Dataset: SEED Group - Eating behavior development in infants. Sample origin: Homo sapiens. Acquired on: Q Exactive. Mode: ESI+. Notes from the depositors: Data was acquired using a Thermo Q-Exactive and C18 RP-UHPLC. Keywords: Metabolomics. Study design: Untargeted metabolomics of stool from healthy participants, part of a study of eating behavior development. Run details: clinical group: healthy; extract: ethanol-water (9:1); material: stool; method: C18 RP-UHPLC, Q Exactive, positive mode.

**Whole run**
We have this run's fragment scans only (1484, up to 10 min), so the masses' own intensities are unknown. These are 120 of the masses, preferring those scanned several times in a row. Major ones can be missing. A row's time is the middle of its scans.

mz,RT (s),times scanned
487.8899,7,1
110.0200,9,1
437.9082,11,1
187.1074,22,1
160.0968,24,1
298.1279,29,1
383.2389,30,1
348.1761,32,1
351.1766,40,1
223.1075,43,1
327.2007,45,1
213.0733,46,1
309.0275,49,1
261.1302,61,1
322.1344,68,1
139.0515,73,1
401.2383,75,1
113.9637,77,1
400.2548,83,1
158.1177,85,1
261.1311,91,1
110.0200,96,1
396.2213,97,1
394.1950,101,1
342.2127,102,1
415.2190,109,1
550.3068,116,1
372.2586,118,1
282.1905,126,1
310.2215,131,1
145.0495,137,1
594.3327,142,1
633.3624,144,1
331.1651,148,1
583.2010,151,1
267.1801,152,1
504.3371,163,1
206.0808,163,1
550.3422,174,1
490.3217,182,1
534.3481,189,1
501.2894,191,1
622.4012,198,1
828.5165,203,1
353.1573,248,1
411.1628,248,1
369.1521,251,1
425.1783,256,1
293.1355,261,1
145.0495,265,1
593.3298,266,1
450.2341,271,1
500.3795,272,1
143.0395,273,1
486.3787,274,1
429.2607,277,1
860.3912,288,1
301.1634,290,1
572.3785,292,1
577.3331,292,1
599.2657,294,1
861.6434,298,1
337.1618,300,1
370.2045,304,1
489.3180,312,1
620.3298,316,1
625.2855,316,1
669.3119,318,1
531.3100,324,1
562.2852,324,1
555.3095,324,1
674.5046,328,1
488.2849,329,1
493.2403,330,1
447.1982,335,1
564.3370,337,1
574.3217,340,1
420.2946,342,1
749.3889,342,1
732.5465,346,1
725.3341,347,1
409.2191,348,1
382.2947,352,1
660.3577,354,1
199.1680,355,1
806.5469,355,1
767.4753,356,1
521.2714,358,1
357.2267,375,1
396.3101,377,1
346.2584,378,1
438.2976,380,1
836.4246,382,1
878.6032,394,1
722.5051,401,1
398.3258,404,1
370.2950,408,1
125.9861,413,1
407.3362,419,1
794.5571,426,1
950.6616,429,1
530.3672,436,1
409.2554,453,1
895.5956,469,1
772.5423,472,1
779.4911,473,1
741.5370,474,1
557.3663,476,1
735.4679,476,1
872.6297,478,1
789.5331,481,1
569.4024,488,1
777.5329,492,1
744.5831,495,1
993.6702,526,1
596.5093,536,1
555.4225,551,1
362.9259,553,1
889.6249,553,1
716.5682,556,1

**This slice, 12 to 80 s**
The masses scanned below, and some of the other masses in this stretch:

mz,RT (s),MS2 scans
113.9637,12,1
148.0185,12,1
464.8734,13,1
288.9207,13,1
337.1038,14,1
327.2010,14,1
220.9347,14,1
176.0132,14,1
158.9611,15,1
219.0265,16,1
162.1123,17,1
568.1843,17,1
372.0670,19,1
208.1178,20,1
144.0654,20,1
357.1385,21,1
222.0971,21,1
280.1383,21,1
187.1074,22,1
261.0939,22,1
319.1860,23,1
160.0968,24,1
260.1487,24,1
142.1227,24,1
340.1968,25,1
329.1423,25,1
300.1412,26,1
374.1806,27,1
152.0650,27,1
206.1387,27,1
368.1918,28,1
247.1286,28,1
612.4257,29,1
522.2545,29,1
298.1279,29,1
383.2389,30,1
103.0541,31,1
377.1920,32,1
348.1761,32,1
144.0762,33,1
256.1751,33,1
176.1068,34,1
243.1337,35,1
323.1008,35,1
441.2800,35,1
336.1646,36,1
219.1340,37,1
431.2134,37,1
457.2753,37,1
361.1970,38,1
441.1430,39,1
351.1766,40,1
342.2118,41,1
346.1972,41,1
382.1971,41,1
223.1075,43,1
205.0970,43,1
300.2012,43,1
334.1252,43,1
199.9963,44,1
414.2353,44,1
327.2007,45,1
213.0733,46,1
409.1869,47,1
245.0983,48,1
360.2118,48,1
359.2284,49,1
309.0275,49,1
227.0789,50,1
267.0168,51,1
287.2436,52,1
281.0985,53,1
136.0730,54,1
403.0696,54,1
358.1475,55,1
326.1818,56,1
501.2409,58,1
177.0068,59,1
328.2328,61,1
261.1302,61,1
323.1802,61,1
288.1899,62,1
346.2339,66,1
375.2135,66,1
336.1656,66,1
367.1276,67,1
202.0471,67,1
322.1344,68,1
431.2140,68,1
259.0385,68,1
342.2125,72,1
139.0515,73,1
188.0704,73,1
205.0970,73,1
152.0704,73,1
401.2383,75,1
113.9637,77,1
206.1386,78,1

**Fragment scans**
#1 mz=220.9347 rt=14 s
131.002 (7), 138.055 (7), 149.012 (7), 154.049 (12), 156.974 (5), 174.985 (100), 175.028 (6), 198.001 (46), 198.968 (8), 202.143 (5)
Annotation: Likely inorganic or metal-containing ion. A better scan would help confirm this. Estimated probability 0.78.

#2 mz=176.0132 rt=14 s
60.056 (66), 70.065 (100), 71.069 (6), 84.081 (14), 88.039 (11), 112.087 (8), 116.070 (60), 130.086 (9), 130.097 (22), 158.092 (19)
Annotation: Likely calcium adduct ion: CaC6H6N3O+. A better scan would help confirm this. Estimated probability 0.88.

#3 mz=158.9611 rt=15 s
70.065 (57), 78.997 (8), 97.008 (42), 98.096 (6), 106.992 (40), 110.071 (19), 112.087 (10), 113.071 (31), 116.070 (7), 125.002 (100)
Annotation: Unknown.

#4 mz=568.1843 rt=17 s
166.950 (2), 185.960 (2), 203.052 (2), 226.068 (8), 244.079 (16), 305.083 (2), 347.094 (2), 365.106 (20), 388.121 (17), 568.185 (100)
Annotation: C20H35NO16, seen as [M+Na]+. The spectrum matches Glycan Lacto-N-triaose, CC(=O)NC1C(OC2C(O)C(CO)OC(OC3C(CO)OC(O)C(O)C3O)C2O)OC(CO)C(O)C1O (MSI level 2). Stereochemistry is not determined.
Peak formulas, by exact mass:
- 568.185 C20H35NNaO16+ (precursor)
- 388.121 C14H23NNaO10+
- 365.106 C12H22NaO11+
- 347.094 C12H20NaO10+
- 305.083 C10H18NaO9+
- 244.079 C8H15NNaO6+
- 226.068 C8H13NNaO5+
- 203.052 C6H12NaO6+

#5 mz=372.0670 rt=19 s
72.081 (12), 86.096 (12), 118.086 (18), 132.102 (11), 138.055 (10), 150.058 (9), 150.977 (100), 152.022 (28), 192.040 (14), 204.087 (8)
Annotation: By mass alone: 138.055 C7H8NO2+, 132.102 C6H14NO2+, 118.086 C5H12NO2+, 86.096 C5H12N+, 72.081 C4H10N+.

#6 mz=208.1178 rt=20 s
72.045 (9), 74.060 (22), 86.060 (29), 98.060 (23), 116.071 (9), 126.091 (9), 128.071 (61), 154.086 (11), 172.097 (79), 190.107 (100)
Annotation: Likely formula C8H17NO5 ([M+H]+, ion C8H18NO5+). Estimated probability 0.97.
Peak formulas, by exact mass:
- 190.107 C8H16NO4+ (H2O lost)
- 172.097 C8H14NO3+ (2 H2O lost)
- 154.086 C8H12NO2+ (3 H2O lost)
- 128.071 C6H10NO2+
- 126.091 C7H12NO+
- 116.071 C5H10NO2+ (C3H8O3 lost)
- 98.060 C5H8NO+
- 86.060 C4H8NO+
- 74.060 C3H8NO+
- 72.045 C3H6NO+

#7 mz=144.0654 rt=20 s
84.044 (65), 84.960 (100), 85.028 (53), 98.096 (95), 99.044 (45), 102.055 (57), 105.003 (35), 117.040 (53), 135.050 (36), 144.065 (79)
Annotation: Composition C6H10NO3+; not identified further. May be an in-source fragment. Estimated probability 0.99.
Peak formulas, by exact mass:
- 144.065 C6H10NO3+ (precursor)
- 102.055 C4H8NO2+ (C2H2O lost)
- 99.044 C5H7O2+ (CH3NO lost)
- 85.028 C4H5O2+ (C2H5NO lost)
- 84.044 C4H6NO+ (C2H4O2 lost)

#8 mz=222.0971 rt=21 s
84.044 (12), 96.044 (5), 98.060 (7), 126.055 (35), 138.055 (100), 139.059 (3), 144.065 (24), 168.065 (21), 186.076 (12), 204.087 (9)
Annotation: Putatively N-acetylglucosamine (C8H15NO6, [M+H]+): CC(O)=NC1C(O)OC(CO)C(O)C1O Could also be N-Acetyl-D-Mannosamine (CC(=O)NC(C=O)C(O)C(O)C(O)CO).
Peak formulas, by exact mass:
- 204.087 C8H14NO5+ (H2O lost)
- 186.076 C8H12NO4+ (2 H2O lost)
- 168.065 C8H10NO3+ (3 H2O lost)
- 144.065 C6H10NO3+ (C2H6O3 lost)
- 138.055 C7H8NO2+
- 126.055 C6H8NO2+
- 98.060 C5H8NO+
- 96.044 C5H6NO+
- 84.044 C4H6NO+

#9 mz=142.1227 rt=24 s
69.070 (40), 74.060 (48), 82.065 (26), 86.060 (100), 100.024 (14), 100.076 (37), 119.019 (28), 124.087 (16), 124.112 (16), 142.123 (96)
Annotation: Composition C8H16NO+; not identified further. May be an in-source fragment. Estimated probability 0.99.
Peak formulas, by exact mass:
- 142.123 C8H16NO+ (precursor)
- 124.112 C8H14N+ (H2O lost)
- 100.076 C5H10NO+ (C3H6 lost)
- 86.060 C4H8NO+ (C4H8 lost)
- 82.065 C5H8N+ (C3H8O lost)
- 74.060 C3H8NO+ (C5H8 lost)
- 69.070 C5H9+ (C3H7NO lost)

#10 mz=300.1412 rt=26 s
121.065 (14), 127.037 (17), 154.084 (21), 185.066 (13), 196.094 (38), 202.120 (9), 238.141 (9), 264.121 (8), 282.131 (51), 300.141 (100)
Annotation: Composition C12H23NNaO6+; not identified further. Another ion of the same compound would help confirm this. Estimated probability 0.93.
Peak formulas, by exact mass:
- 300.141 C12H23NNaO6+ (precursor)
- 282.131 C12H21NNaO5+ (H2O lost)
- 238.141 C11H21NNaO3+ (CH2O3 lost)
- 196.094 C8H15NNaO3+
- 154.084 C6H13NNaO2+
- 127.037 C4H8NaO3+
- 121.065 C8H9O+

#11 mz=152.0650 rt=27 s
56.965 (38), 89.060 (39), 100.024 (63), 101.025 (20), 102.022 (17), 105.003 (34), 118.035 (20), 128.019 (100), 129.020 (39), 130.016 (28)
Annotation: Unknown.

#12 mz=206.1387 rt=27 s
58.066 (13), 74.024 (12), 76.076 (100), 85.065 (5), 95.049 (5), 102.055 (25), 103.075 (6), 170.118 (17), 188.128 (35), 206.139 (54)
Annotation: Level 2: Dexpanthenol | C9H19NO4 | [M+H]+ | CC(C)(CO)C(O)C(=O)NCCCO.
Peak formulas, by exact mass:
- 206.139 C9H20NO4+ (precursor)
- 188.128 C9H18NO3+ (H2O lost)
- 170.118 C9H16NO2+ (2 H2O lost)
- 103.075 C5H11O2+ (*C(O)C(C)(C)CO)
- 102.055 C4H8NO2+ (*C(=O)NCCCO)
- 95.049 C6H7O+
- 85.065 C5H9O+
- 76.076 C3H10NO+
- 74.024 C2H4NO2+
- 58.066 C3H8N+

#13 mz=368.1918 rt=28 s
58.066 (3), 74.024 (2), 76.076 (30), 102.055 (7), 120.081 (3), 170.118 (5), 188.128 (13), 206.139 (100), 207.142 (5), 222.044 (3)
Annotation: Likely formula C15H29NO9 ([M+H]+, ion C15H30NO9+). Estimated probability 1.00. Class: Fatty Acyls.
Peak formulas, by exact mass:
- 206.139 C9H20NO4+
- 188.128 C9H18NO3+
- 170.118 C9H16NO2+
- 102.055 C4H8NO2+
- 76.076 C3H10NO+
Structure candidates for C15H29NO9 [M+H]+, most likely first:
- CC(C)(COC1OC(CO)C(O)C(O)C1O)C(O)C(=O)NCCCO (0.15)
- CC(C)(CO)C(O)C(=O)NCCCOC1OC(CO)C(O)C(O)C1O (0.10)
- something else (0.75)

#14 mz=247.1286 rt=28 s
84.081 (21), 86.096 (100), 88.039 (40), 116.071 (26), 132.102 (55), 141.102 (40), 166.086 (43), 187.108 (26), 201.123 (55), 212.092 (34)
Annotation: [M+H]+, C10H18N2O5, CC(C)CC(NC(=O)C(N)CC(=O)O)C(=O)O, aspartylleucine [level 2] Isomers are not excluded.
Peak formulas, by exact mass:
- 212.092 C10H14NO4+ (H2O + NH3 lost)
- 201.123 C9H17N2O3+ (CH2O2 lost)
- 187.108 C8H15N2O3+ (C2H4O2 lost)
- 166.086 C9H12NO2+
- 141.102 C7H13N2O+
- 132.102 C6H14NO2+
- 116.071 C5H10NO2+
- 88.039 C3H6NO2+
- 86.096 C5H12N+
- 84.081 C5H10N+

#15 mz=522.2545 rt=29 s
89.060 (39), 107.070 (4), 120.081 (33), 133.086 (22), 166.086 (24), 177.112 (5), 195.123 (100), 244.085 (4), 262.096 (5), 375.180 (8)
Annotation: By mass alone: 120.081 C8H10N+, 89.060 C4H9O2+.

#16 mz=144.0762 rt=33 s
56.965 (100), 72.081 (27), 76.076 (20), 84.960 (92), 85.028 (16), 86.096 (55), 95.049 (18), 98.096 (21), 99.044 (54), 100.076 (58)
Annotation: Ion formula probably C5H10N3O2+. Much of the strong signal is not assigned to this ion.

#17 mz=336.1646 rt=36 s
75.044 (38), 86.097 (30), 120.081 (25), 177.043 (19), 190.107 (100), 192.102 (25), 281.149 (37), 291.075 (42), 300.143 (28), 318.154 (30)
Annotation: Likely formula C14H25NO8 ([M+H]+, ion C14H26NO8+). Estimated probability 0.90.
Peak formulas, by exact mass:
- 318.154 C14H24NO7+ (H2O lost)
- 300.143 C14H22NO6+ (2 H2O lost)
- 192.102 C11H14NO2+
- 190.107 C8H16NO4+
- 120.081 C8H10N+
- 86.097 C5H12N+
- 75.044 C3H7O2+
Structure candidates for C14H25NO8 [M+H]+, most likely first:
- CC1OC(OC2C(O)C(O)CN3CCC(O)C23)C(O)C(O)C1O (0.19)
- CC1OC(OC2C(O)C3C(O)CCN3C2CO)C(O)C(O)C1O (in silico) (0.03)
- something else (0.78)

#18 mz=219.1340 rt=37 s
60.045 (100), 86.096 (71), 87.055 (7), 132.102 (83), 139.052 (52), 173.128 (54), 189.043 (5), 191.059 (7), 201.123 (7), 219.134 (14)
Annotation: [M+H]+ of Serylleucine (C9H18N2O4); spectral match. CC(C)CC(NC(=O)C(N)CO)C(=O)O A positional isomer or stereoisomer could give the same spectrum.
Peak formulas, by exact mass:
- 219.134 C9H19N2O4+ (precursor)
- 201.123 C9H17N2O3+ (H2O lost)
- 173.128 C8H17N2O2+ (CH2O2 lost)
- 132.102 C6H14NO2+ (C3H5NO2 lost)
- 87.055 C3H7N2O+
- 86.096 C5H12N+
- 60.045 C2H6NO+

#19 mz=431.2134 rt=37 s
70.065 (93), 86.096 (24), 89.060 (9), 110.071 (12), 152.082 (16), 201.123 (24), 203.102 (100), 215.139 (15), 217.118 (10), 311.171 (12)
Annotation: Likely formula C18H30N4O8 ([M+H]+, ion C18H31N4O8+). Estimated probability 0.94.
Peak formulas, by exact mass:
- 217.118 C9H17N2O4+
- 215.139 C10H19N2O3+
- 203.102 C8H15N2O4+
- 201.123 C9H17N2O3+
- 152.082 C7H10N3O+
- 110.071 C5H8N3+
- 89.060 C4H9O2+
- 86.096 C5H12N+
- 70.065 C4H8N+
Structure candidates for C18H30N4O8 [M+H]+, most likely first:
- CCC(C)C(NC(=O)C(N)CC(=O)O)C(=O)N1CCCC1C(=O)NC(CO)C(=O)O (in silico) (0.11)
- CC(C)CC(NC(=O)C(N)CC(=O)O)C(=O)N1CCCC1C(=O)NC(CO)C(=O)O (in silico) (0.06)
- something else (0.83)

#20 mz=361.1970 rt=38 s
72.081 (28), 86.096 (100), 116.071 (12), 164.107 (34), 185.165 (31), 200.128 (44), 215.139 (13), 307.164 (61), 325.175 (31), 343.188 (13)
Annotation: Ion formula probably C16H29N2O7+. Estimated probability 0.56.
Peak formulas, by exact mass:
- 343.188 C16H27N2O6+ (H2O lost)
- 325.175 C16H25N2O5+ (2 H2O lost)
- 307.164 C16H23N2O4+ (3 H2O lost)
- 215.139 C10H19N2O3+
- 200.128 C10H18NO3+
- 185.165 C10H21N2O+
- 164.107 C10H14NO+
- 116.071 C5H10NO2+
- 86.096 C5H12N+
- 72.081 C4H10N+

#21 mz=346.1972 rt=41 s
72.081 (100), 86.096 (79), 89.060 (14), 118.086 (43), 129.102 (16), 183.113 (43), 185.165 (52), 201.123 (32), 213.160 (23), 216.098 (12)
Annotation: Likely formula C15H27N3O6 ([M+H]+, ion C15H28N3O6+). Estimated probability 0.98.
Peak formulas, by exact mass:
- 216.098 C8H14N3O4+
- 213.160 C11H21N2O2+
- 201.123 C9H17N2O3+
- 185.165 C10H21N2O+
- 183.113 C9H15N2O2+
- 129.102 C6H13N2O+
- 118.086 C5H12NO2+
- 89.060 C4H9O2+
- 86.096 C5H12N+
- 72.081 C4H10N+
Structure candidates for C15H27N3O6 [M+H]+, most likely first:
- Glu-Val-Val, CC(C)C(NC(=O)C(NC(=O)C(N)CCC(=O)O)C(C)C)C(=O)O (0.48)
- Leu-Asp-Val, CC(C)CC(N)C(=O)NC(CC(=O)O)C(=O)NC(C(=O)O)C(C)C (0.05)
- Asp-Leu-Val, CC(C)CC(NC(=O)C(N)CC(=O)O)C(=O)NC(C(=O)O)C(C)C (0.05)
- something else (0.42)

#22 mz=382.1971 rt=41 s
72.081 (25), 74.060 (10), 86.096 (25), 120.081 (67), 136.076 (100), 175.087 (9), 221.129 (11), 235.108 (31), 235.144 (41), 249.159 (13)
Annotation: Likely formula C18H27N3O6 ([M+H]+, ion C18H28N3O6+). Estimated probability 0.97.
Peak formulas, by exact mass:
- 249.159 C14H21N2O2+
- 235.144 C13H19N2O2+
- 235.108 C12H15N2O3+
- 221.129 C12H17N2O2+
- 175.087 C10H11N2O+
- 136.076 C8H10NO+
- 120.081 C8H10N+
- 86.096 C5H12N+
- 74.060 C3H8NO+
- 72.081 C4H10N+

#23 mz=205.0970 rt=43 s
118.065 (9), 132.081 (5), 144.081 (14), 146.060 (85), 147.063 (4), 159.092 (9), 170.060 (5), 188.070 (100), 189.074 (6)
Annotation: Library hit: Tryptophan; C11H12N2O2; [M+H]+; NC(Cc1c[nH]c2ccccc12)C(=O)O. Ambiguous: O=C(O)CNCc1c[nH]c2ccccc12 fits too.
Peak formulas, by exact mass:
- 188.070 C11H10NO2+ (NH3 lost)
- 170.060 C11H8NO+ (H2O + NH3 lost)
- 159.092 C10H11N2+ (CH2O2 lost)
- 146.060 C9H8NO+ (C2H5NO lost)
- 144.081 C10H10N+ (CH3NO2 lost)
- 132.081 C9H10N+ (C2H3NO2 lost)
- 118.065 C8H8N+ (C3H5NO2 lost)

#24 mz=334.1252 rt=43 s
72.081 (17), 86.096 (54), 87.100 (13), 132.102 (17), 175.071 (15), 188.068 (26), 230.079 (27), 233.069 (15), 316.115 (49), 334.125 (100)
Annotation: Likely formula C15H21NO6 ([M+Na]+, ion C15H21NNaO6+). Estimated probability 0.94.
Peak formulas, by exact mass:
- 334.125 C15H21NNaO6+ (precursor)
- 316.115 C15H19NNaO5+ (H2O lost)
- 230.079 C11H13NNaO3+
- 188.068 C9H11NNaO2+
- 132.102 C6H14NO2+
- 86.096 C5H12N+
- 72.081 C4H10N+

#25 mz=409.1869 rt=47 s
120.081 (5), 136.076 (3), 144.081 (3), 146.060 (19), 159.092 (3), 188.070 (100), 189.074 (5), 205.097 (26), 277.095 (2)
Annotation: Elutes with scan 23, and the two masses fit one molecule, C11H12N2O2, as [M+H]+ there and [2M+H]+ here. That would make the ion C22H25N4O4+.
Peak formulas, by exact mass:
- 205.097 C11H13N2O2+
- 188.070 C11H10NO2+
- 146.060 C9H8NO+
- 120.081 C8H10N+

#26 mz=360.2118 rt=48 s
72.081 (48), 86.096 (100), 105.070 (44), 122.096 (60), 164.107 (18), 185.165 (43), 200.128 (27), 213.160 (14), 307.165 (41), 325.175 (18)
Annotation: Likely formula C16H29N3O6 ([M+H]+, ion C16H30N3O6+). Estimated probability 0.95.
Peak formulas, by exact mass:
- 325.175 C16H25N2O5+ (H2O + NH3 lost)
- 307.165 C16H23N2O4+ (2 H2O + NH3 lost)
- 213.160 C11H21N2O2+
- 200.128 C10H18NO3+
- 185.165 C10H21N2O+
- 164.107 C10H14NO+
- 122.096 C8H12N+
- 105.070 C8H9+
- 86.096 C5H12N+
- 72.081 C4H10N+

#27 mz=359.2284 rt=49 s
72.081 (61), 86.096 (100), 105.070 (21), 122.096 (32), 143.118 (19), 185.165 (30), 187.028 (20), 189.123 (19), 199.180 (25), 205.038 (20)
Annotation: Likely formula C16H30N4O5 ([M+H]+, ion C16H31N4O5+). Estimated probability 0.93.
Peak formulas, by exact mass:
- 199.180 C11H23N2O+
- 189.123 C8H17N2O3+
- 185.165 C10H21N2O+
- 143.118 C7H15N2O+
- 122.096 C8H12N+
- 105.070 C8H9+
- 86.096 C5H12N+
- 72.081 C4H10N+

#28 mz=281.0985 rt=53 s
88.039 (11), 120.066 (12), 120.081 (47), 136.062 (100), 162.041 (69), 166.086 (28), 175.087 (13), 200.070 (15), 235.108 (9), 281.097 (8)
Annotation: Likely formula C10H12N6O4 ([M+H]+, ion C10H13N6O4+). Estimated probability 0.98.
Peak formulas, by exact mass:
- 281.097 C10H13N6O4+ (precursor)
- 162.041 C6H4N5O+
- 136.062 C5H6N5+
- 120.066 C4H10NO3+
- 88.039 C3H6NO2+
Structure candidates for C10H12N6O4 [M+H]+, most likely first:
- 3-hydroxy-2-(7H-purin-6-ylcarbamoylamino)butanoic acid, CC(O)C(NC(=O)Nc1ncnc2nc[nH]c12)C(=O)O (0.47)
- something else (0.53)

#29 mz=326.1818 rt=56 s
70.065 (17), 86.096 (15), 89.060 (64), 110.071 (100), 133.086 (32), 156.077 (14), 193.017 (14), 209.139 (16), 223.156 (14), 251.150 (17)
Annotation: Likely formula C14H23N5O4 ([M+H]+, ion C14H24N5O4+). Estimated probability 0.97.
Peak formulas, by exact mass:
- 251.150 C12H19N4O2+ (C2H5NO2 lost)
- 223.156 C11H19N4O+
- 209.139 C10H17N4O+
- 156.077 C6H10N3O2+
- 110.071 C5H8N3+
- 86.096 C5H12N+
- 70.065 C4H8N+

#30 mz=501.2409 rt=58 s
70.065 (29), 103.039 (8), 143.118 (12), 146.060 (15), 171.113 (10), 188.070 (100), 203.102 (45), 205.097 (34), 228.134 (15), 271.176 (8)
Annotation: By mass alone: 143.118 C7H15N2O+, 103.039 C4H7O3+, 70.065 C4H8N+.

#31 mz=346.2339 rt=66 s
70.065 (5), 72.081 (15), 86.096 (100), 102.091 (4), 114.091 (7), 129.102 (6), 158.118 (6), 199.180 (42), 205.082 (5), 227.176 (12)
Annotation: Likely formula C16H31N3O5 ([M+H]+, ion C16H32N3O5+). Estimated probability 0.96. Class: Polypeptides.
Peak formulas, by exact mass:
- 227.176 C12H23N2O2+
- 205.082 C7H13N2O5+
- 199.180 C11H23N2O+
- 158.118 C8H16NO2+
- 129.102 C6H13N2O+
- 114.091 C6H12NO+
- 102.091 C5H12NO+
- 86.096 C5H12N+
- 72.081 C4H10N+
- 70.065 C4H8N+

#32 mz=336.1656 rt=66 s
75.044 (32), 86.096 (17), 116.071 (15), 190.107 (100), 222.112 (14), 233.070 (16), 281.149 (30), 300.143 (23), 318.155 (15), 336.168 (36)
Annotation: Likely formula C14H25NO8 ([M+H]+, ion C14H26NO8+). Estimated probability 0.91.
Peak formulas, by exact mass:
- 336.168 C14H26NO8+ (precursor)
- 318.155 C14H24NO7+ (H2O lost)
- 300.143 C14H22NO6+ (2 H2O lost)
- 222.112 C12H16NO3+
- 190.107 C8H16NO4+
- 116.071 C5H10NO2+
- 86.096 C5H12N+
- 75.044 C3H7O2+
Structure candidates for C14H25NO8 [M+H]+, most likely first:
- CC1OC(OC2C(O)C(O)CN3CCC(O)C23)C(O)C(O)C1O (0.20)
- CC1OC(OC2C(O)C3C(O)CCN3C2CO)C(O)C(O)C1O (in silico) (0.03)
- something else (0.77)

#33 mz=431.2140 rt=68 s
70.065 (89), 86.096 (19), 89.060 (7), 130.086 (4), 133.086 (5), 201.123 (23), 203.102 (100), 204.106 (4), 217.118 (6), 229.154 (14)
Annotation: Likely formula C18H30N4O8 ([M+H]+, ion C18H31N4O8+). Estimated probability 0.98.
Peak formulas, by exact mass:
- 229.154 C11H21N2O3+
- 217.118 C9H17N2O4+
- 203.102 C8H15N2O4+
- 201.123 C9H17N2O3+
- 89.060 C4H9O2+
- 86.096 C5H12N+
- 70.065 C4H8N+
Structure candidates for C18H30N4O8 [M+H]+, most likely first:
- CCC(C)C(NC(=O)C(N)CC(=O)O)C(=O)N1CCCC1C(=O)NC(CO)C(=O)O (in silico) (0.11)
- CC(C)CC(NC(=O)C(N)CC(=O)O)C(=O)N1CCCC1C(=O)NC(CO)C(=O)O (in silico) (0.06)
- something else (0.83)

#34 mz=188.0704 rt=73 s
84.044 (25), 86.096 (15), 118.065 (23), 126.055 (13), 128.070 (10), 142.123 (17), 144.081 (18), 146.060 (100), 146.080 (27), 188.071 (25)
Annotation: Composition C11H10NO2+; not identified further. Estimated probability 0.99.
Peak formulas, by exact mass:
- 188.071 C11H10NO2+ (precursor)
- 146.060 C9H8NO+ (C2H2O lost)
- 144.081 C10H10N+ (CO2 lost)
- 118.065 C8H8N+ (C3H2O2 lost)
- 84.044 C4H6NO+

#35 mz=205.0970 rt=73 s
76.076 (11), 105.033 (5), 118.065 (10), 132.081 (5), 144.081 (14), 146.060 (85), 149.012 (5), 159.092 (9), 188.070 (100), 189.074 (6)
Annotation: C11H12N2O2, [M+H]+: Tryptophan or an isomer (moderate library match). C(N)(Cc1c[nH]c2ccccc12)C(=O)O Could also be O=C(O)CNCc1c[nH]c2ccccc12.
Peak formulas, by exact mass:
- 188.070 C11H10NO2+ (NH3 lost)
- 159.092 C10H11N2+ (CH2O2 lost)
- 146.060 C9H8NO+ (C2H5NO lost)
- 144.081 C10H10N+ (CH3NO2 lost)
- 132.081 C9H10N+ (C2H3NO2 lost)
- 118.065 C8H8N+ (C3H5NO2 lost)

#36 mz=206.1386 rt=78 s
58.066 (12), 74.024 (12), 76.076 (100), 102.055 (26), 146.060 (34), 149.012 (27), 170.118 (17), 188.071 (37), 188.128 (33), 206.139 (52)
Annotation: Likely Dexpanthenol, CC(C)(CO)C(O)C(=O)NCCCO or a close isomer (C9H19NO4, [M+H]+). Estimated probability 0.78.
Peak formulas, by exact mass:
- 206.139 C9H20NO4+ (precursor)
- 188.128 C9H18NO3+ (H2O lost)
- 170.118 C9H16NO2+ (2 H2O lost)
- 102.055 C4H8NO2+
- 76.076 C3H10NO+
- 74.024 C2H4NO2+
- 58.066 C3H8N+
Structure candidates for C9H19NO4 [M+H]+, most likely first:
- Dexpanthenol, CC(C)(CO)C(O)C(=O)NCCCO (0.46)
- 4,4-dihydroxy-N-(3-hydroxypropyl)-3,3-dimethylbutanamide, CC(C)(CC(=O)NCCCO)C(O)O (0.03)
- something else (0.51)

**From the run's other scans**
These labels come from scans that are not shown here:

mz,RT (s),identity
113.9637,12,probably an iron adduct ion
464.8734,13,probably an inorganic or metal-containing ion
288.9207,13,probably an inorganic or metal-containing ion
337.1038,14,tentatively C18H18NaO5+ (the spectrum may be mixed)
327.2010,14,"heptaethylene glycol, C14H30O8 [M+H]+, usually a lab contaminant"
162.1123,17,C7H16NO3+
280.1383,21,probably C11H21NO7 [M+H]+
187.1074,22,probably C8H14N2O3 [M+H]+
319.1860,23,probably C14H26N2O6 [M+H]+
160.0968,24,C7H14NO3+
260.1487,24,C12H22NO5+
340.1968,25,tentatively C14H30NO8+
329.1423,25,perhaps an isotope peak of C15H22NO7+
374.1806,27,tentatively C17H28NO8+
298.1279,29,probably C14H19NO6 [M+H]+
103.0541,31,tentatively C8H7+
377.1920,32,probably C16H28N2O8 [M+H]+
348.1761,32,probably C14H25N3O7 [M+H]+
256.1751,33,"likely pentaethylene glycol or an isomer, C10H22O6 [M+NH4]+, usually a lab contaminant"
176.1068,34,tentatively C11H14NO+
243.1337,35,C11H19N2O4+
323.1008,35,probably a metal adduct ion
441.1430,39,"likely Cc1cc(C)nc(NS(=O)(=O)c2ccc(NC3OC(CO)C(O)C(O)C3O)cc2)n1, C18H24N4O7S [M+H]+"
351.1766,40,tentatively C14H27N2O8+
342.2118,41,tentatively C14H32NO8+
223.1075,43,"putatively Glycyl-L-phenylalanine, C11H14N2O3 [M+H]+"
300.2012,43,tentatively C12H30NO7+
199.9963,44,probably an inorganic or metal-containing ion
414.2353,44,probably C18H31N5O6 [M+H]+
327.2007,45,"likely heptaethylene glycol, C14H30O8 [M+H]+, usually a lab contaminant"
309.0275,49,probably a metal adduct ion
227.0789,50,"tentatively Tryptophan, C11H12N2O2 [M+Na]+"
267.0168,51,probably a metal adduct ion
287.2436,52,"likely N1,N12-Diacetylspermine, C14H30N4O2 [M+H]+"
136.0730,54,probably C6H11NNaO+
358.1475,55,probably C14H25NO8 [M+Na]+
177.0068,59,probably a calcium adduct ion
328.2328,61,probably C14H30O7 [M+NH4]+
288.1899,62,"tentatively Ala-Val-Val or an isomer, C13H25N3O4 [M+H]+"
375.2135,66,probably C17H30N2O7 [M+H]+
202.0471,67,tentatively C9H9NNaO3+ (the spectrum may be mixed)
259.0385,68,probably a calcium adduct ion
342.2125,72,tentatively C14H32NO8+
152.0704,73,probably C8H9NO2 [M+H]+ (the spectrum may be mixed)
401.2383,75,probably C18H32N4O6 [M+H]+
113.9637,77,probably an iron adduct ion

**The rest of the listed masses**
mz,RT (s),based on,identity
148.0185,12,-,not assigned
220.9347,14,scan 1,probably an inorganic or metal-containing ion
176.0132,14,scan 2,probably a calcium adduct ion
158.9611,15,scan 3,not assigned
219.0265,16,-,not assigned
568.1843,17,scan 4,"putatively Glycan Lacto-N-triaose or an isomer, C20H35NO16 [M+Na]+"
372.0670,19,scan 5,not assigned
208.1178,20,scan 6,probably C8H17NO5 [M+H]+
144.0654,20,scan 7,C6H10NO3+
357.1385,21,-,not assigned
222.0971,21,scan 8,"putatively N-acetylglucosamine or an isomer, C8H15NO6 [M+H]+"
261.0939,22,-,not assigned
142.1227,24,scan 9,C8H16NO+
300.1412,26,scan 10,probably C12H23NNaO6+
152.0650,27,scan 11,not assigned
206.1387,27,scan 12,"putatively Dexpanthenol, C9H19NO4 [M+H]+"
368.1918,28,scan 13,probably C15H29NO9 [M+H]+
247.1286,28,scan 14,"putatively aspartylleucine or an isomer, C10H18N2O5 [M+H]+"
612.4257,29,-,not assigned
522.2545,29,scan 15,not assigned
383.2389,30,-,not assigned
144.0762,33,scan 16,tentatively C5H10N3O2+ (the spectrum may be mixed)
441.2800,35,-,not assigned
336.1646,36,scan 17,probably C14H25NO8 [M+H]+
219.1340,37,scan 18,"putatively Serylleucine or an isomer, C9H18N2O4 [M+H]+"
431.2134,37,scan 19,probably C18H30N4O8 [M+H]+
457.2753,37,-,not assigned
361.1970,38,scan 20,tentatively C16H29N2O7+
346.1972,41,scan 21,probably C15H27N3O6 [M+H]+
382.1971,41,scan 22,probably C18H27N3O6 [M+H]+
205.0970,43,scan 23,"putatively Tryptophan or an isomer, C11H12N2O2 [M+H]+"
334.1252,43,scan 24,probably C15H21NO6 [M+Na]+
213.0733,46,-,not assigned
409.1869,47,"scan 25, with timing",probably [2M+H]+ of the molecule that gives 205.0970 (putatively Tryptophan or an isomer)
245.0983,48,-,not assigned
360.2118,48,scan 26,probably C16H29N3O6 [M+H]+
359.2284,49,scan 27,probably C16H30N4O5 [M+H]+
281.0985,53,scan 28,probably C10H12N6O4 [M+H]+
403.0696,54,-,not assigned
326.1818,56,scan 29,probably C14H23N5O4 [M+H]+
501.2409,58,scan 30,not assigned
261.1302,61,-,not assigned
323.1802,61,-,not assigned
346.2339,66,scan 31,probably C16H31N3O5 [M+H]+
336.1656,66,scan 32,probably C14H25NO8 [M+H]+
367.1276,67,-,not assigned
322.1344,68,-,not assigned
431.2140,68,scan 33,probably C18H30N4O8 [M+H]+
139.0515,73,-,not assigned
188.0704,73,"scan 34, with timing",probably [M+H-NH3]+ of the molecule that gives 205.0970 (tentatively Tryptophan or an isomer)
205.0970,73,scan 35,"tentatively Tryptophan or an isomer, C11H12N2O2 [M+H]+"
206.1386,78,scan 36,"likely Dexpanthenol or an isomer, C9H19NO4 [M+H]+"

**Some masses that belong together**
- At 43 s, 2 masses probably come from one molecule, putatively Tryptophan or an isomer (C11H12N2O2): 205.0970 [M+H]+ and 409.1869 [2M+H]+.
- At 73 s, 2 masses probably come from one molecule, tentatively Tryptophan or an isomer (C11H12N2O2): 205.0970 [M+H]+ and 188.0704 [M+H-NH3]+.